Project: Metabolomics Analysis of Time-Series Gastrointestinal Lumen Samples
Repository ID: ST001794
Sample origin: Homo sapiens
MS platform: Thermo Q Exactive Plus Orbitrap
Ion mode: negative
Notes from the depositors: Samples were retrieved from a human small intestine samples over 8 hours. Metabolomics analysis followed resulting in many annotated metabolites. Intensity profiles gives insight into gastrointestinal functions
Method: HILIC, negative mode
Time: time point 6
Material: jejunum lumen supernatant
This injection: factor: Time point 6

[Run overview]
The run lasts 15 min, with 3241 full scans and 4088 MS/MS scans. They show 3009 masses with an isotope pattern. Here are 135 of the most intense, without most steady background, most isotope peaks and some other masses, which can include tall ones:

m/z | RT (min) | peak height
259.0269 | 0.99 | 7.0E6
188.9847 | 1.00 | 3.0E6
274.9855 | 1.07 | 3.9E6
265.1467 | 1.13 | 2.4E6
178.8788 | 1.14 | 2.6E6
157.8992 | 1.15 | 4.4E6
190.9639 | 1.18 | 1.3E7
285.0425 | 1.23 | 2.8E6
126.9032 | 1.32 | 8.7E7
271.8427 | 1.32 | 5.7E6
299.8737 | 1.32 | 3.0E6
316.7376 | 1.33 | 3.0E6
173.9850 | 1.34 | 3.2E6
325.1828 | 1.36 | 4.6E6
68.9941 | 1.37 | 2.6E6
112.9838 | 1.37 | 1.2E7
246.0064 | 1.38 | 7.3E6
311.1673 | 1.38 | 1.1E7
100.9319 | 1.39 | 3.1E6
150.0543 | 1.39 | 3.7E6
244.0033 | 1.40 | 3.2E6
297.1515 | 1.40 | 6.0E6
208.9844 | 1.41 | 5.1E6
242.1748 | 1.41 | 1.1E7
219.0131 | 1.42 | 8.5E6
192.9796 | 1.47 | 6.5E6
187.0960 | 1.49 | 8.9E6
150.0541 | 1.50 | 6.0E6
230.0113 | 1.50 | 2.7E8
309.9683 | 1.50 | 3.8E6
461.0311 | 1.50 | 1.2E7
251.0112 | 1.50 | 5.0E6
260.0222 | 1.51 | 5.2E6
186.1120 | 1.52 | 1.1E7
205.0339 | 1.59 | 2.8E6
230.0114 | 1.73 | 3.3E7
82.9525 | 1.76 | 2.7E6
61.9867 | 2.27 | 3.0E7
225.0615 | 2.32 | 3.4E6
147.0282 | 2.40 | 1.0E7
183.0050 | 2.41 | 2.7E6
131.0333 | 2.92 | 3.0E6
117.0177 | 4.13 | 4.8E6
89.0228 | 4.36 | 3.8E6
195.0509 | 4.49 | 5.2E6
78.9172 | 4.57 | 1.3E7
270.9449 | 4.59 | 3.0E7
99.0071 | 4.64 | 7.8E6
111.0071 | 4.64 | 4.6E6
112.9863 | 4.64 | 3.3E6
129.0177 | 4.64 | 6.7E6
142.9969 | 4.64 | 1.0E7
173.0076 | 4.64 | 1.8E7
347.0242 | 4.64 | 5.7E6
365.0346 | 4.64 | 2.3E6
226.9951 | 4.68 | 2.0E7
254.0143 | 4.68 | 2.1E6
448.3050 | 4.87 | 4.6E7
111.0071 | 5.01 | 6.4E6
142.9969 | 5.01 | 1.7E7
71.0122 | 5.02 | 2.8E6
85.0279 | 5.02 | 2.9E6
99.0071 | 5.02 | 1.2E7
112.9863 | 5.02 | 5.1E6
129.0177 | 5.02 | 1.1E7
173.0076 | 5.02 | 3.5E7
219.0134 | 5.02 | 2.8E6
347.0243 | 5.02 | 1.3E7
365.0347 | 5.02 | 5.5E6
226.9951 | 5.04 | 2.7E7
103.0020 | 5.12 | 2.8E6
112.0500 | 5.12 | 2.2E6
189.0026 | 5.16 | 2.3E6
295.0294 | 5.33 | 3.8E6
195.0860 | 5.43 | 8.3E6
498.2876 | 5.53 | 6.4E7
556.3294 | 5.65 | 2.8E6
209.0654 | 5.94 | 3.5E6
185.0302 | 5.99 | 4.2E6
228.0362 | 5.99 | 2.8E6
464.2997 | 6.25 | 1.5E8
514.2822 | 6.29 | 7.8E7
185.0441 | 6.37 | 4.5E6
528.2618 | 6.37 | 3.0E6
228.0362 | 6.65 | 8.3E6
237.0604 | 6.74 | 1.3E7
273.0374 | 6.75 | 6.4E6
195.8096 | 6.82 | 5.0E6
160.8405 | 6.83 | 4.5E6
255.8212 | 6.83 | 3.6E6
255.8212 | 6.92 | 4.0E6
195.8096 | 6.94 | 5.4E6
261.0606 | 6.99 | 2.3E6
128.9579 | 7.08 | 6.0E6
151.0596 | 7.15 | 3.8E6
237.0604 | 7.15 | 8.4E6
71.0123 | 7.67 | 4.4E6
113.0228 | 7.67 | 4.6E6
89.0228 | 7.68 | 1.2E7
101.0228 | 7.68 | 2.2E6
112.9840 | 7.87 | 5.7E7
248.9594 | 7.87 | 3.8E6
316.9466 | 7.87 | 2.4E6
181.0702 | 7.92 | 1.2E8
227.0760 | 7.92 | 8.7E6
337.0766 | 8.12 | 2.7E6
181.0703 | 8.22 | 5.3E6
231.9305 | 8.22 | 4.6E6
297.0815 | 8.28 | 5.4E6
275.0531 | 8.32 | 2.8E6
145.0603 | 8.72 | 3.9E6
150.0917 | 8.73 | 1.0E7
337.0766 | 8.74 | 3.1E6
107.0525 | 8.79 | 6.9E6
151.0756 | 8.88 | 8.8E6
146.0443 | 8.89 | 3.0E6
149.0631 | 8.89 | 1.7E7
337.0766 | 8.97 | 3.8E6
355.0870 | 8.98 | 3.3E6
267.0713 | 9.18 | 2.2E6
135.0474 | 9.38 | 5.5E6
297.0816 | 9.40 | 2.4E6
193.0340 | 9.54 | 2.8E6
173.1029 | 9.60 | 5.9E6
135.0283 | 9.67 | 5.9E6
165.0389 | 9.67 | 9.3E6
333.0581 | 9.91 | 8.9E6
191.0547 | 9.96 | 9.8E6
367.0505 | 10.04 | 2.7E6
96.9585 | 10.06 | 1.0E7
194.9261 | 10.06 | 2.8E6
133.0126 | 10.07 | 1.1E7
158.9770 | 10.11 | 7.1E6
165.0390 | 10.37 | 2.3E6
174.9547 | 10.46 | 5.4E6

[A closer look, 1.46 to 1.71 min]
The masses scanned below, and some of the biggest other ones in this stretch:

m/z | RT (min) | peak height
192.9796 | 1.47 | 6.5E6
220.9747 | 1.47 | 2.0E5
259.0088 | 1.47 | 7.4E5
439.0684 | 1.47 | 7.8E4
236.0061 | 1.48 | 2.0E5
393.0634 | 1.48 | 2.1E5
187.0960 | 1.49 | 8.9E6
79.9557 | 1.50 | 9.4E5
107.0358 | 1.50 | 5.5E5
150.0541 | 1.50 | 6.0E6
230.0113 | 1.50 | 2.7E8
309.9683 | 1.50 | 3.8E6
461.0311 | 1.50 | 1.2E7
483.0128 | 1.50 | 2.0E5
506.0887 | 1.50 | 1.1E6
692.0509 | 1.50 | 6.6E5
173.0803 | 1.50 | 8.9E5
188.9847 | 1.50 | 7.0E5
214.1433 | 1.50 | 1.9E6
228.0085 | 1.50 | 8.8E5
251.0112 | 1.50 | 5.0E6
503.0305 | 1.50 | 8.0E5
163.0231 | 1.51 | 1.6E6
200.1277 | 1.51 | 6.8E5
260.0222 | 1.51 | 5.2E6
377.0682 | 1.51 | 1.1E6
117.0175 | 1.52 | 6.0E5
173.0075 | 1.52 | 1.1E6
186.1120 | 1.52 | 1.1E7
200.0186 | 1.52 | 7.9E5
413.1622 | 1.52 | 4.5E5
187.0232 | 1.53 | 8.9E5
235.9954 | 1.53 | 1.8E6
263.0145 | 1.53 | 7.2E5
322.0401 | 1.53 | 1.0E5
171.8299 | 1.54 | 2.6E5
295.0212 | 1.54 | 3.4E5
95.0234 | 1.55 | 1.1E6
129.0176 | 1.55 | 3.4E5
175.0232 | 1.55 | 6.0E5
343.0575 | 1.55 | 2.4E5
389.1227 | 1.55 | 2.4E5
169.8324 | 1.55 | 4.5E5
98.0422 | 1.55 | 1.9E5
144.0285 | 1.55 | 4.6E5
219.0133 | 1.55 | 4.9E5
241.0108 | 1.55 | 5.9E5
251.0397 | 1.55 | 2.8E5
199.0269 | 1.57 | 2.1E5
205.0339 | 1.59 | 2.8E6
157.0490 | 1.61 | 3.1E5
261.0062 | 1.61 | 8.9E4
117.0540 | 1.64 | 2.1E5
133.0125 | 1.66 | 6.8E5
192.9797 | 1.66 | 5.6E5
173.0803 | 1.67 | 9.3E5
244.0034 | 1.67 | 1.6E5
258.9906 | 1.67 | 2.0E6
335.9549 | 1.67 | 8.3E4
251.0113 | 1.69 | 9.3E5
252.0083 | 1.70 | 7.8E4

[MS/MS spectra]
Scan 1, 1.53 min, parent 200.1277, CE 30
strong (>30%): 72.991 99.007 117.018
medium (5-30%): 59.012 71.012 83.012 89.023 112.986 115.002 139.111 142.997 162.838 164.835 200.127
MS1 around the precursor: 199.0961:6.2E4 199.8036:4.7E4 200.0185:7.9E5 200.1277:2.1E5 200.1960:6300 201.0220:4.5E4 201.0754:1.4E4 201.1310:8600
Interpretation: Tentatively 10-amino-10-oxodecanoic acid, NC(=O)CCCCCCCCC(=O)O (C10H19NO3, [M-H]-). A better scan would help confirm this. Confidence 0.62. The spectrum may be mixed.
Possible structures for C10H19NO3 [M-H]- (probability):
  10-amino-10-oxodecanoic acid, NC(=O)CCCCCCCCC(=O)O (0.62)
  not listed (0.38)
Annotated peaks:
  59.012: C2H3O2-
  71.012: C3H3O2-
  72.991: C2HO3-
  83.012: C4H3O2-
  89.023: C3H5O3-
  99.007: C4H3O3-
  139.111: C9H15O-
  200.127: C10H18NO3- (precursor)

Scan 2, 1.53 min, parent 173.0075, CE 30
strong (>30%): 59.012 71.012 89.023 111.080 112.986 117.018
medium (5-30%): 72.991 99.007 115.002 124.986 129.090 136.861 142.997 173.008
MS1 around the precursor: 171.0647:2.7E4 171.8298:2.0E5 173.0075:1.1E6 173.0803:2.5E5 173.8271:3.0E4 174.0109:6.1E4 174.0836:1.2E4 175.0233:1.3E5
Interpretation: Composition C6H5O6-; not identified further. Confidence 0.92.
Annotated peaks:
  59.012: C2H3O2-
  71.012: C3H3O2-
  72.991: C2HO3-
  89.023: C3H5O3-
  99.007: C4H3O3-
  112.986: C4HO4-
  115.002: C4H3O4-
  117.018: C4H5O4-
  142.997: C5H3O5-
  173.008: C6H5O6- (precursor)

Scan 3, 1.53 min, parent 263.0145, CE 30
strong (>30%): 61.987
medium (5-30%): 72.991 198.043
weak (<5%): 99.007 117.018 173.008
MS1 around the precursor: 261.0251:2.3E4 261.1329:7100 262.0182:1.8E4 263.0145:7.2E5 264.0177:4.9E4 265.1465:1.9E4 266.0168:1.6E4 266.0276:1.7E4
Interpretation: Ranked ion formulas (unconfirmed): C7H7N2O9-, score 0.63; C8H11N2O4S2-, score 0.14. Low-mass fragments fit 72.991 C2HO3-.

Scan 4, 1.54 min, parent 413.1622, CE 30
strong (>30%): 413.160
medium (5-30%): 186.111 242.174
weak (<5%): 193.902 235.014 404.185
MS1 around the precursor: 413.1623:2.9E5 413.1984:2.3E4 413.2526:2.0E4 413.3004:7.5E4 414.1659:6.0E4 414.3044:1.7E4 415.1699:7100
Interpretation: Best ion formula, uncertain: C20H29O7S-. Another ion of the same compound would help confirm this.

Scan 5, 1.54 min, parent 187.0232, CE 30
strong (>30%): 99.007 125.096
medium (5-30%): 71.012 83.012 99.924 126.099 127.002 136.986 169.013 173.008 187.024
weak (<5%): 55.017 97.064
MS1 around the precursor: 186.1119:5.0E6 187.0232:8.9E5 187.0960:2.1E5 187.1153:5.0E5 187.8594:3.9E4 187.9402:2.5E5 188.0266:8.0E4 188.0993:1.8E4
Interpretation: Composition C7H7O6-; not identified further. Confidence 1.00.
Annotated peaks:
  71.012: C3H3O2-
  83.012: C4H3O2-
  99.007: C4H3O3-
  127.002: C5H3O4-
  169.013: C7H5O5-
  173.008: C6H5O6-
  187.024: C7H7O6- (precursor)

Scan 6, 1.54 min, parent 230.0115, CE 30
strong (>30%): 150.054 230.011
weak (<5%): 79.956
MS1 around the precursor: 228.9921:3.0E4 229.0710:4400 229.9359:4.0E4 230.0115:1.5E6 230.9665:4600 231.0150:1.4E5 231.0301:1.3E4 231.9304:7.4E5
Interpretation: [M-H]- of C8H9NO5S: Paracetamol sulfate, CC(=O)Nc1ccc(OS(=O)(=O)O)cc1. Confidence 0.96.
Possible structures for C8H9NO5S [M-H]- (probability):
  Paracetamol sulfate, CC(=O)Nc1ccc(OS(=O)(=O)O)cc1 (0.96)
  not listed (0.04)
Annotated peaks:
  150.054: C8H8NO2- (*Oc1ccc(NC(C)=O)cc1)
  230.011: C8H8NO5S- (precursor)

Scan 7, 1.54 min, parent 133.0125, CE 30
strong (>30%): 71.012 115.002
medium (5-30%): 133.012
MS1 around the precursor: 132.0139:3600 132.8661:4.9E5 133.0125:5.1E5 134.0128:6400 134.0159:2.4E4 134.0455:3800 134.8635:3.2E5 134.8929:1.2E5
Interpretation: Composition C4H5O5-; not identified further. Confidence 0.92.
Annotated peaks:
  71.012: C3H3O2-
  115.002: C4H3O4-
  133.012: C4H5O5- (precursor)

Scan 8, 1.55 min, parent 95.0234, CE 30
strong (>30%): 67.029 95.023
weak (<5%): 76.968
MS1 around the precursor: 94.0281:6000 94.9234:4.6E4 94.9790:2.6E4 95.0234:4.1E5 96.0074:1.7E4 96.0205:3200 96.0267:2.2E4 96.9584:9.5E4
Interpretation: Likely formula C4H4N2O ([M-H]-, ion C4H3N2O-). Confidence 0.97.
Possible structures for C4H4N2O [M-H]- (probability):
  1H-imidazole-5-carbaldehyde, O=Cc1cnc[nH]1 (0.13)
  2-Hydroxypyrazine, O=c1cncc[nH]1 (0.06)
  not listed (0.81)
Annotated peaks:
  67.029: C3H3N2-
  95.023: C4H3N2O- (precursor)

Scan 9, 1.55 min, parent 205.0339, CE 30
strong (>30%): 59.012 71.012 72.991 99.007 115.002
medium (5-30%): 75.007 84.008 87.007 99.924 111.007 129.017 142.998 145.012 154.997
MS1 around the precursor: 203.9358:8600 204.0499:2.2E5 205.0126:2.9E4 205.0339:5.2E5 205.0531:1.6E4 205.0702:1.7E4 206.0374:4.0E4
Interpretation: Likely formula C7H10O7 ([M-H]-, ion C7H9O7-). Confidence 0.96.
Possible structures for C7H10O7 [M-H]- (probability):
  3,4-dihydroxy-2-(1,2,3-trihydroxypropyl)-2H-furan-5-one, O=C1OC(C(O)C(O)CO)C(O)=C1O (0.11)
  COOC1=C(O)C(=O)OC1C(O)CO (0.06)
  O=C1OC(C(O)(CO)CO)C(O)=C1O (0.05)
  O=C1OC(C(O)CO)C(OCO)=C1O (in silico) (0.04)
  O=C1OC(C(O)CO)C(O)C(O)=C1O (0.04)
  not listed (0.70)
Annotated peaks:
  59.012: C2H3O2-
  71.012: C3H3O2-
  72.991: C2HO3-
  75.007: C2H3O3-
  87.007: C3H3O3-
  99.007: C4H3O3-
  111.007: C5H3O3-
  115.002: C4H3O4-
  129.017: C5H5O4-
  142.998: C5H3O5-
  145.012: C5H5O5-

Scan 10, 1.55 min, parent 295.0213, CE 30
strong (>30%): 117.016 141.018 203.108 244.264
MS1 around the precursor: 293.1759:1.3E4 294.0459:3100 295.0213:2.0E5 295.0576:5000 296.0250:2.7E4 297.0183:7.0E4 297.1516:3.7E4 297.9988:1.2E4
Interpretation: Best ion formula, uncertain: C10H12ClO8-. Another ion of the same compound would help confirm this. Confidence 0.78.
Annotated peaks:
  117.016: C4H5O4-
  141.018: C6H5O4-

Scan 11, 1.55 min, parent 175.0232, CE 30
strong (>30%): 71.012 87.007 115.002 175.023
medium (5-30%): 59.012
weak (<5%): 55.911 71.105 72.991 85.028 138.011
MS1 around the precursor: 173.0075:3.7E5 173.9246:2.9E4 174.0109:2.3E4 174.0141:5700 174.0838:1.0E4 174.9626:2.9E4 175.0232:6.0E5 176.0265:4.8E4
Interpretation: [M-H]- of Ascorbic acid (C6H8O6); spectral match. O=C1OC(C(O)CO)C(O)=C1O Alternative with the same formula: OCC(O)c1oc(O)c(O)c1O.
Annotated peaks:
  59.012: C2H3O2-
  71.012: C3H3O2-
  72.991: C2HO3-
  85.028: C4H5O2-
  87.007: C3H3O3-
  115.002: C4H3O4-
  175.023: C6H7O6- (precursor)

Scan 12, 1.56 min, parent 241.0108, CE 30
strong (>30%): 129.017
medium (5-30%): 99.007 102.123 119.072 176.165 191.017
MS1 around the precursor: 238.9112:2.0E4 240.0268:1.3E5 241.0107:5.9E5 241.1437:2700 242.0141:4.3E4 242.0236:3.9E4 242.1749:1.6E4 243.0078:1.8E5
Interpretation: Likely formula C7H10O7 ([M+Cl]-, ion C7H10ClO7-). Another ion of the same compound would help confirm this. Confidence 0.90.
Annotated peaks:
  99.007: C4H3O3-
  129.017: C5H5O4-
  191.017: C6H7O7-

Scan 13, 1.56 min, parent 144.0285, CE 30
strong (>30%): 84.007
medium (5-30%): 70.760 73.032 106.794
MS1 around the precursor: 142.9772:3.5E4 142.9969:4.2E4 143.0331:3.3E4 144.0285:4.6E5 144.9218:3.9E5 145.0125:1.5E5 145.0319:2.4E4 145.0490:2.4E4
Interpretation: Best ion formula, uncertain: C5H6NO4-. Another ion of the same compound would help confirm this. Confidence 0.51.
Annotated peaks:
  84.007: C3H2NO2-

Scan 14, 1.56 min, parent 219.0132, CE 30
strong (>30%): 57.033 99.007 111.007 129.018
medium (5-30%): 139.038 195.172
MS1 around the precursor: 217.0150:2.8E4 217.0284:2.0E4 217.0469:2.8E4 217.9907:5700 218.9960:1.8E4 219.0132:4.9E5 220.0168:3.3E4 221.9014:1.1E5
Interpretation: Composition C7H7O8-; not identified further. Confidence 0.91.
Annotated peaks:
  57.033: C3H5O-
  99.007: C4H3O3-
  111.007: C5H3O3-
  129.018: C5H5O4-

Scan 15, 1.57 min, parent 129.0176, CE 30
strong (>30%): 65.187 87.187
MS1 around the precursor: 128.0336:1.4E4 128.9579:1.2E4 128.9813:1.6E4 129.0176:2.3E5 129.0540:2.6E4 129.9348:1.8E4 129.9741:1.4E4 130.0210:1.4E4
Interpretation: Composition C5H5O4-; not identified further. A better scan would help confirm this. Some main peaks are unassigned, so the spectrum may be mixed.

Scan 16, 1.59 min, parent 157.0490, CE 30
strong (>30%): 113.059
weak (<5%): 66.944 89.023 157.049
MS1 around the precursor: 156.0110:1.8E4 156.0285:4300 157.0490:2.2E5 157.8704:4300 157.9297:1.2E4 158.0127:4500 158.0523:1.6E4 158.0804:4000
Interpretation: Likely formula C7H10O4 ([M-H]-, ion C7H9O4-). Confidence 0.99.
Annotated peaks:
  89.023: C3H5O3-
  113.059: C6H9O2-
  157.049: C7H9O4- (precursor)

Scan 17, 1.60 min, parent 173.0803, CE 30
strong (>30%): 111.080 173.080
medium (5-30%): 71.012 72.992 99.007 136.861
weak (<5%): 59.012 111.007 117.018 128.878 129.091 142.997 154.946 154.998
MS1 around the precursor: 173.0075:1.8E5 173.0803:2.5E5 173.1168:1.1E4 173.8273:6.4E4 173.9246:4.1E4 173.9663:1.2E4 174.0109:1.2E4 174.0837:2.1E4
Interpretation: Composition C8H13O4-; not identified further. Confidence 0.92.
Annotated peaks:
  59.012: C2H3O2-
  71.012: C3H3O2-
  72.992: C2HO3-
  99.007: C4H3O3-
  111.080: C7H11O-
  117.018: C4H5O4-
  173.080: C8H13O4- (precursor)

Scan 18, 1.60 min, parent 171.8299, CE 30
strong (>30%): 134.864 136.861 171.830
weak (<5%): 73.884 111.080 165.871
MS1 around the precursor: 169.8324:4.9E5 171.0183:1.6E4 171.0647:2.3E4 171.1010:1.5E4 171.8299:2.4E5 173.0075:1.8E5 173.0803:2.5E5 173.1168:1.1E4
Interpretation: Likely inorganic or metal-containing ion. Confidence 0.80.

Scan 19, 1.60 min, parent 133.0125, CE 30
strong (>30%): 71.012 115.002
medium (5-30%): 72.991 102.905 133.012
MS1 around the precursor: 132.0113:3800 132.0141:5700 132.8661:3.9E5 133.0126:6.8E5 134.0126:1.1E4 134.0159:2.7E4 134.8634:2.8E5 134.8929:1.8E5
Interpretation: Composition C4H5O5-; not identified further. Confidence 0.92.
Annotated peaks:
  71.012: C3H3O2-
  72.991: C2HO3-
  115.002: C4H3O4-
  133.012: C4H5O5- (precursor)

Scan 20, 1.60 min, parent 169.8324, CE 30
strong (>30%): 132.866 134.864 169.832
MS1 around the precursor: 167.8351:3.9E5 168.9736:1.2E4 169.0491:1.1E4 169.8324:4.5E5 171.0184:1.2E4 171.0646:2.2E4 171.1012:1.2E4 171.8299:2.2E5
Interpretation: Likely inorganic or metal-containing ion. Confidence 0.80.

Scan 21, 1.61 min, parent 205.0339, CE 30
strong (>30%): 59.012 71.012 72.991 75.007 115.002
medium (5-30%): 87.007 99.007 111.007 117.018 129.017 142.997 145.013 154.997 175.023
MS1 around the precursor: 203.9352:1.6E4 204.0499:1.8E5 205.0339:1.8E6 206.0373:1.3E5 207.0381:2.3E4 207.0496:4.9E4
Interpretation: Composition C7H9O7-; not identified further. Confidence 1.00.
Annotated peaks:
  59.012: C2H3O2-
  71.012: C3H3O2-
  72.991: C2HO3-
  75.007: C2H3O3-
  87.007: C3H3O3-
  99.007: C4H3O3-
  111.007: C5H3O3-
  115.002: C4H3O4-
  117.018: C4H5O4-
  129.017: C5H5O4-
  142.997: C5H3O5-
  145.013: C5H5O5-
  175.023: C6H7O6-

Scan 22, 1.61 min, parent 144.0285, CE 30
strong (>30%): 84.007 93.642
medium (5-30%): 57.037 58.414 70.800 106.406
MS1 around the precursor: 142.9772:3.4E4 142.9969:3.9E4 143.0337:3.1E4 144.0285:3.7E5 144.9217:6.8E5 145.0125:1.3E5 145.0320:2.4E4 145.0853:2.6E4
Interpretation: Best ion formula, uncertain: C5H6NO4-. Another ion of the same compound would help confirm this. Some main peaks are unassigned, so the spectrum may be mixed.

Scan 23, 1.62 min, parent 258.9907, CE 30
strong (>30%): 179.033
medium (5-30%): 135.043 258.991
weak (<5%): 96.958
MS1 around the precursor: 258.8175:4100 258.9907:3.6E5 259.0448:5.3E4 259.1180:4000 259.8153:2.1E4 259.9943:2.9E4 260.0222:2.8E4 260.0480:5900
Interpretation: Likely formula C9H8O7S ([M-H]-, ion C9H7O7S-). Confidence 1.00.
Annotated peaks:
  135.043: C8H7O2-
  179.033: C9H7O4-
  258.991: C9H7O7S- (precursor)

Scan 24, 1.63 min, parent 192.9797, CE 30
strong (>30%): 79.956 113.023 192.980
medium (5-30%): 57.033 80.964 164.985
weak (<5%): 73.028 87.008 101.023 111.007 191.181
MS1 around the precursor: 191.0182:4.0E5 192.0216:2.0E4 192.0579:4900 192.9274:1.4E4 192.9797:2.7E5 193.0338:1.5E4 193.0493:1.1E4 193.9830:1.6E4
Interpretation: Likely formula C5H6O6S ([M-H]-, ion C5H5O6S-). Confidence 0.97.
Annotated peaks:
  57.033: C3H5O-
  73.028: C3H5O2-
  80.964: HO3S-
  101.023: C4H5O3-
  111.007: C5H3O3-
  113.023: C5H5O3-
  164.985: C4H5O5S-
  192.980: C5H5O6S- (precursor)

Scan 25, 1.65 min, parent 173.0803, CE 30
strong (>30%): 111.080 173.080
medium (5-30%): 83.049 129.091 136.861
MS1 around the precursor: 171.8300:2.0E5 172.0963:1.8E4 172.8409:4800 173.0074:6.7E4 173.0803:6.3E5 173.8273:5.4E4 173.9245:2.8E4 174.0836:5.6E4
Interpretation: Composition C8H13O4-; not identified further. Confidence 1.00.
Annotated peaks:
  83.049: C5H7O-
  111.080: C7H11O-
  129.091: C7H13O2-
  173.080: C8H13O4- (precursor)

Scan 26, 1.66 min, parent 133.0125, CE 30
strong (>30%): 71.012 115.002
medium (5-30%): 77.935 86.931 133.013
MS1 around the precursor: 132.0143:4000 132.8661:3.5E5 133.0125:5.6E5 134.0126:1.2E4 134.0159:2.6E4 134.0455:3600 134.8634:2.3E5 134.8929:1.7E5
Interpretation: Composition C4H5O5-; not identified further. Confidence 0.95.
Annotated peaks:
  71.012: C3H3O2-
  115.002: C4H3O4-
  133.013: C4H5O5- (precursor)

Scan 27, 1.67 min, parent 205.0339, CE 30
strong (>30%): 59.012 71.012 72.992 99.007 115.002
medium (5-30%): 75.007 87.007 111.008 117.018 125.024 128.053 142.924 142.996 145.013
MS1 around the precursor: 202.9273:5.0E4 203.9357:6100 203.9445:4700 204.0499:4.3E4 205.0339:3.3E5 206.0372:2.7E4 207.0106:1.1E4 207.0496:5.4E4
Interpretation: Composition C7H9O7-; not identified further. Confidence 1.00.
Annotated peaks:
  59.012: C2H3O2-
  71.012: C3H3O2-
  72.992: C2HO3-
  75.007: C2H3O3-
  87.007: C3H3O3-
  99.007: C4H3O3-
  111.008: C5H3O3-
  115.002: C4H3O4-
  117.018: C4H5O4-
  125.024: C6H5O3-
  142.996: C5H3O5-
  145.013: C5H5O5-

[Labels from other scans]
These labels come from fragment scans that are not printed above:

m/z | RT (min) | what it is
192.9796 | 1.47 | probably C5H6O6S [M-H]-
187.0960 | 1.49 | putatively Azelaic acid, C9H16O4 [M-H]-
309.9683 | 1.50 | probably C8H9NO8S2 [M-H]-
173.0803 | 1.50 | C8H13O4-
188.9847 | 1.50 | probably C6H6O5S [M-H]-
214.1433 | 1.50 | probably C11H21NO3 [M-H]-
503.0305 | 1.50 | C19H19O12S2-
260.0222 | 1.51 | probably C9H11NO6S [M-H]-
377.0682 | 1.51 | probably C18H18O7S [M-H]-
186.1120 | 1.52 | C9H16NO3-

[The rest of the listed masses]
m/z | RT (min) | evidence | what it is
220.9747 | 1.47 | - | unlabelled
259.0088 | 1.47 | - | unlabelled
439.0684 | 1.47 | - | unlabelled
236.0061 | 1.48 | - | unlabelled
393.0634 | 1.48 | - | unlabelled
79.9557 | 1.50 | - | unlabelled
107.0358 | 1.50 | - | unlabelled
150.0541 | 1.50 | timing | probably an in-source fragment of the molecule that gives 230.0113 (Paracetamol sulfate)
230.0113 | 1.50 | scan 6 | Paracetamol sulfate, C8H9NO5S [M-H]-
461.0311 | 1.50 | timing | probably [2M-H]- of the molecule that gives 230.0113 (Paracetamol sulfate)
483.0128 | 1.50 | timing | probably [2M+Na-2H]- of the molecule that gives 230.0113 (Paracetamol sulfate)
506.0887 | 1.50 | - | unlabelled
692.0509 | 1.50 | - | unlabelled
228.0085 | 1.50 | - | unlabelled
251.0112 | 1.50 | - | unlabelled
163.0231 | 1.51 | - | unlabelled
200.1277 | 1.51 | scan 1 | tentatively 10-amino-10-oxodecanoic acid, C10H19NO3 [M-H]- (the spectrum may be mixed)
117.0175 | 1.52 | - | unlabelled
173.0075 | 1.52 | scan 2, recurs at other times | C6H5O6- (perhaps background, or a peak's tail)
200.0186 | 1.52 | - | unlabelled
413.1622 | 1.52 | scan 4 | tentatively C20H29O7S-
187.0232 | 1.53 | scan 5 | C7H7O6-
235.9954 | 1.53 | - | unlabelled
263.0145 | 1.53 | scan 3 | unlabelled
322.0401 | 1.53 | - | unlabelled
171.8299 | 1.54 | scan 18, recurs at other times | probably an inorganic or metal-containing ion (perhaps background, or a peak's tail)
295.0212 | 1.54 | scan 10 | tentatively C10H12ClO8-
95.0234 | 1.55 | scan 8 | probably C4H4N2O [M-H]-
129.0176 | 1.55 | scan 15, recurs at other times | probably C5H5O4- (the spectrum may be mixed) (perhaps background, or a peak's tail)
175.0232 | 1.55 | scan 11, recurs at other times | putatively Ascorbic acid or an isomer, C6H8O6 [M-H]- (perhaps background, or a peak's tail)
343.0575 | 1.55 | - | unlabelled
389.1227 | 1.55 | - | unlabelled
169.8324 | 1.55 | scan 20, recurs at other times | probably an inorganic or metal-containing ion (perhaps background, or a peak's tail)
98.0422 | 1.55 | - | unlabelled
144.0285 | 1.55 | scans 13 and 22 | tentatively C5H6NO4-
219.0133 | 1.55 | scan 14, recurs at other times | C7H7O8- (perhaps background, or a peak's tail)
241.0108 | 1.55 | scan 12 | probably C7H10O7 [M+Cl]-
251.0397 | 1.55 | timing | probably [M+HCOO]- of the molecule that gives 241.0108 (C7H10O7)
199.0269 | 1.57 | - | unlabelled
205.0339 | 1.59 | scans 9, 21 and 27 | probably C7H10O7 [M-H]-
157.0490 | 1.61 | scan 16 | probably C7H10O4 [M-H]-
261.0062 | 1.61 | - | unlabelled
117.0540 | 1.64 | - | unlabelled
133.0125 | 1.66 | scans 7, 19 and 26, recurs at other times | C4H5O5- (perhaps background, or a peak's tail)
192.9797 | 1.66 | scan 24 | probably C5H6O6S [M-H]-
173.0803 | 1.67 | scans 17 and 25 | C8H13O4-
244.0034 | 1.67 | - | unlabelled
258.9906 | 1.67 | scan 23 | probably C9H8O7S [M-H]-
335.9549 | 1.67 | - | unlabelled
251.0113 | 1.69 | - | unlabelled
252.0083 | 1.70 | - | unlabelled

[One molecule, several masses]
- At 1.50 min, 4 masses probably come from one molecule, Paracetamol sulfate (C8H9NO5S): 230.0113 [M-H]-, 461.0311 [2M-H]-, 483.0128 [2M+Na-2H]- and 150.0541 fragment.
- At 1.55 min, 2 masses probably come from one molecule, C7H10O7: 241.0108 [M+Cl]- and 251.0397 [M+HCOO]-.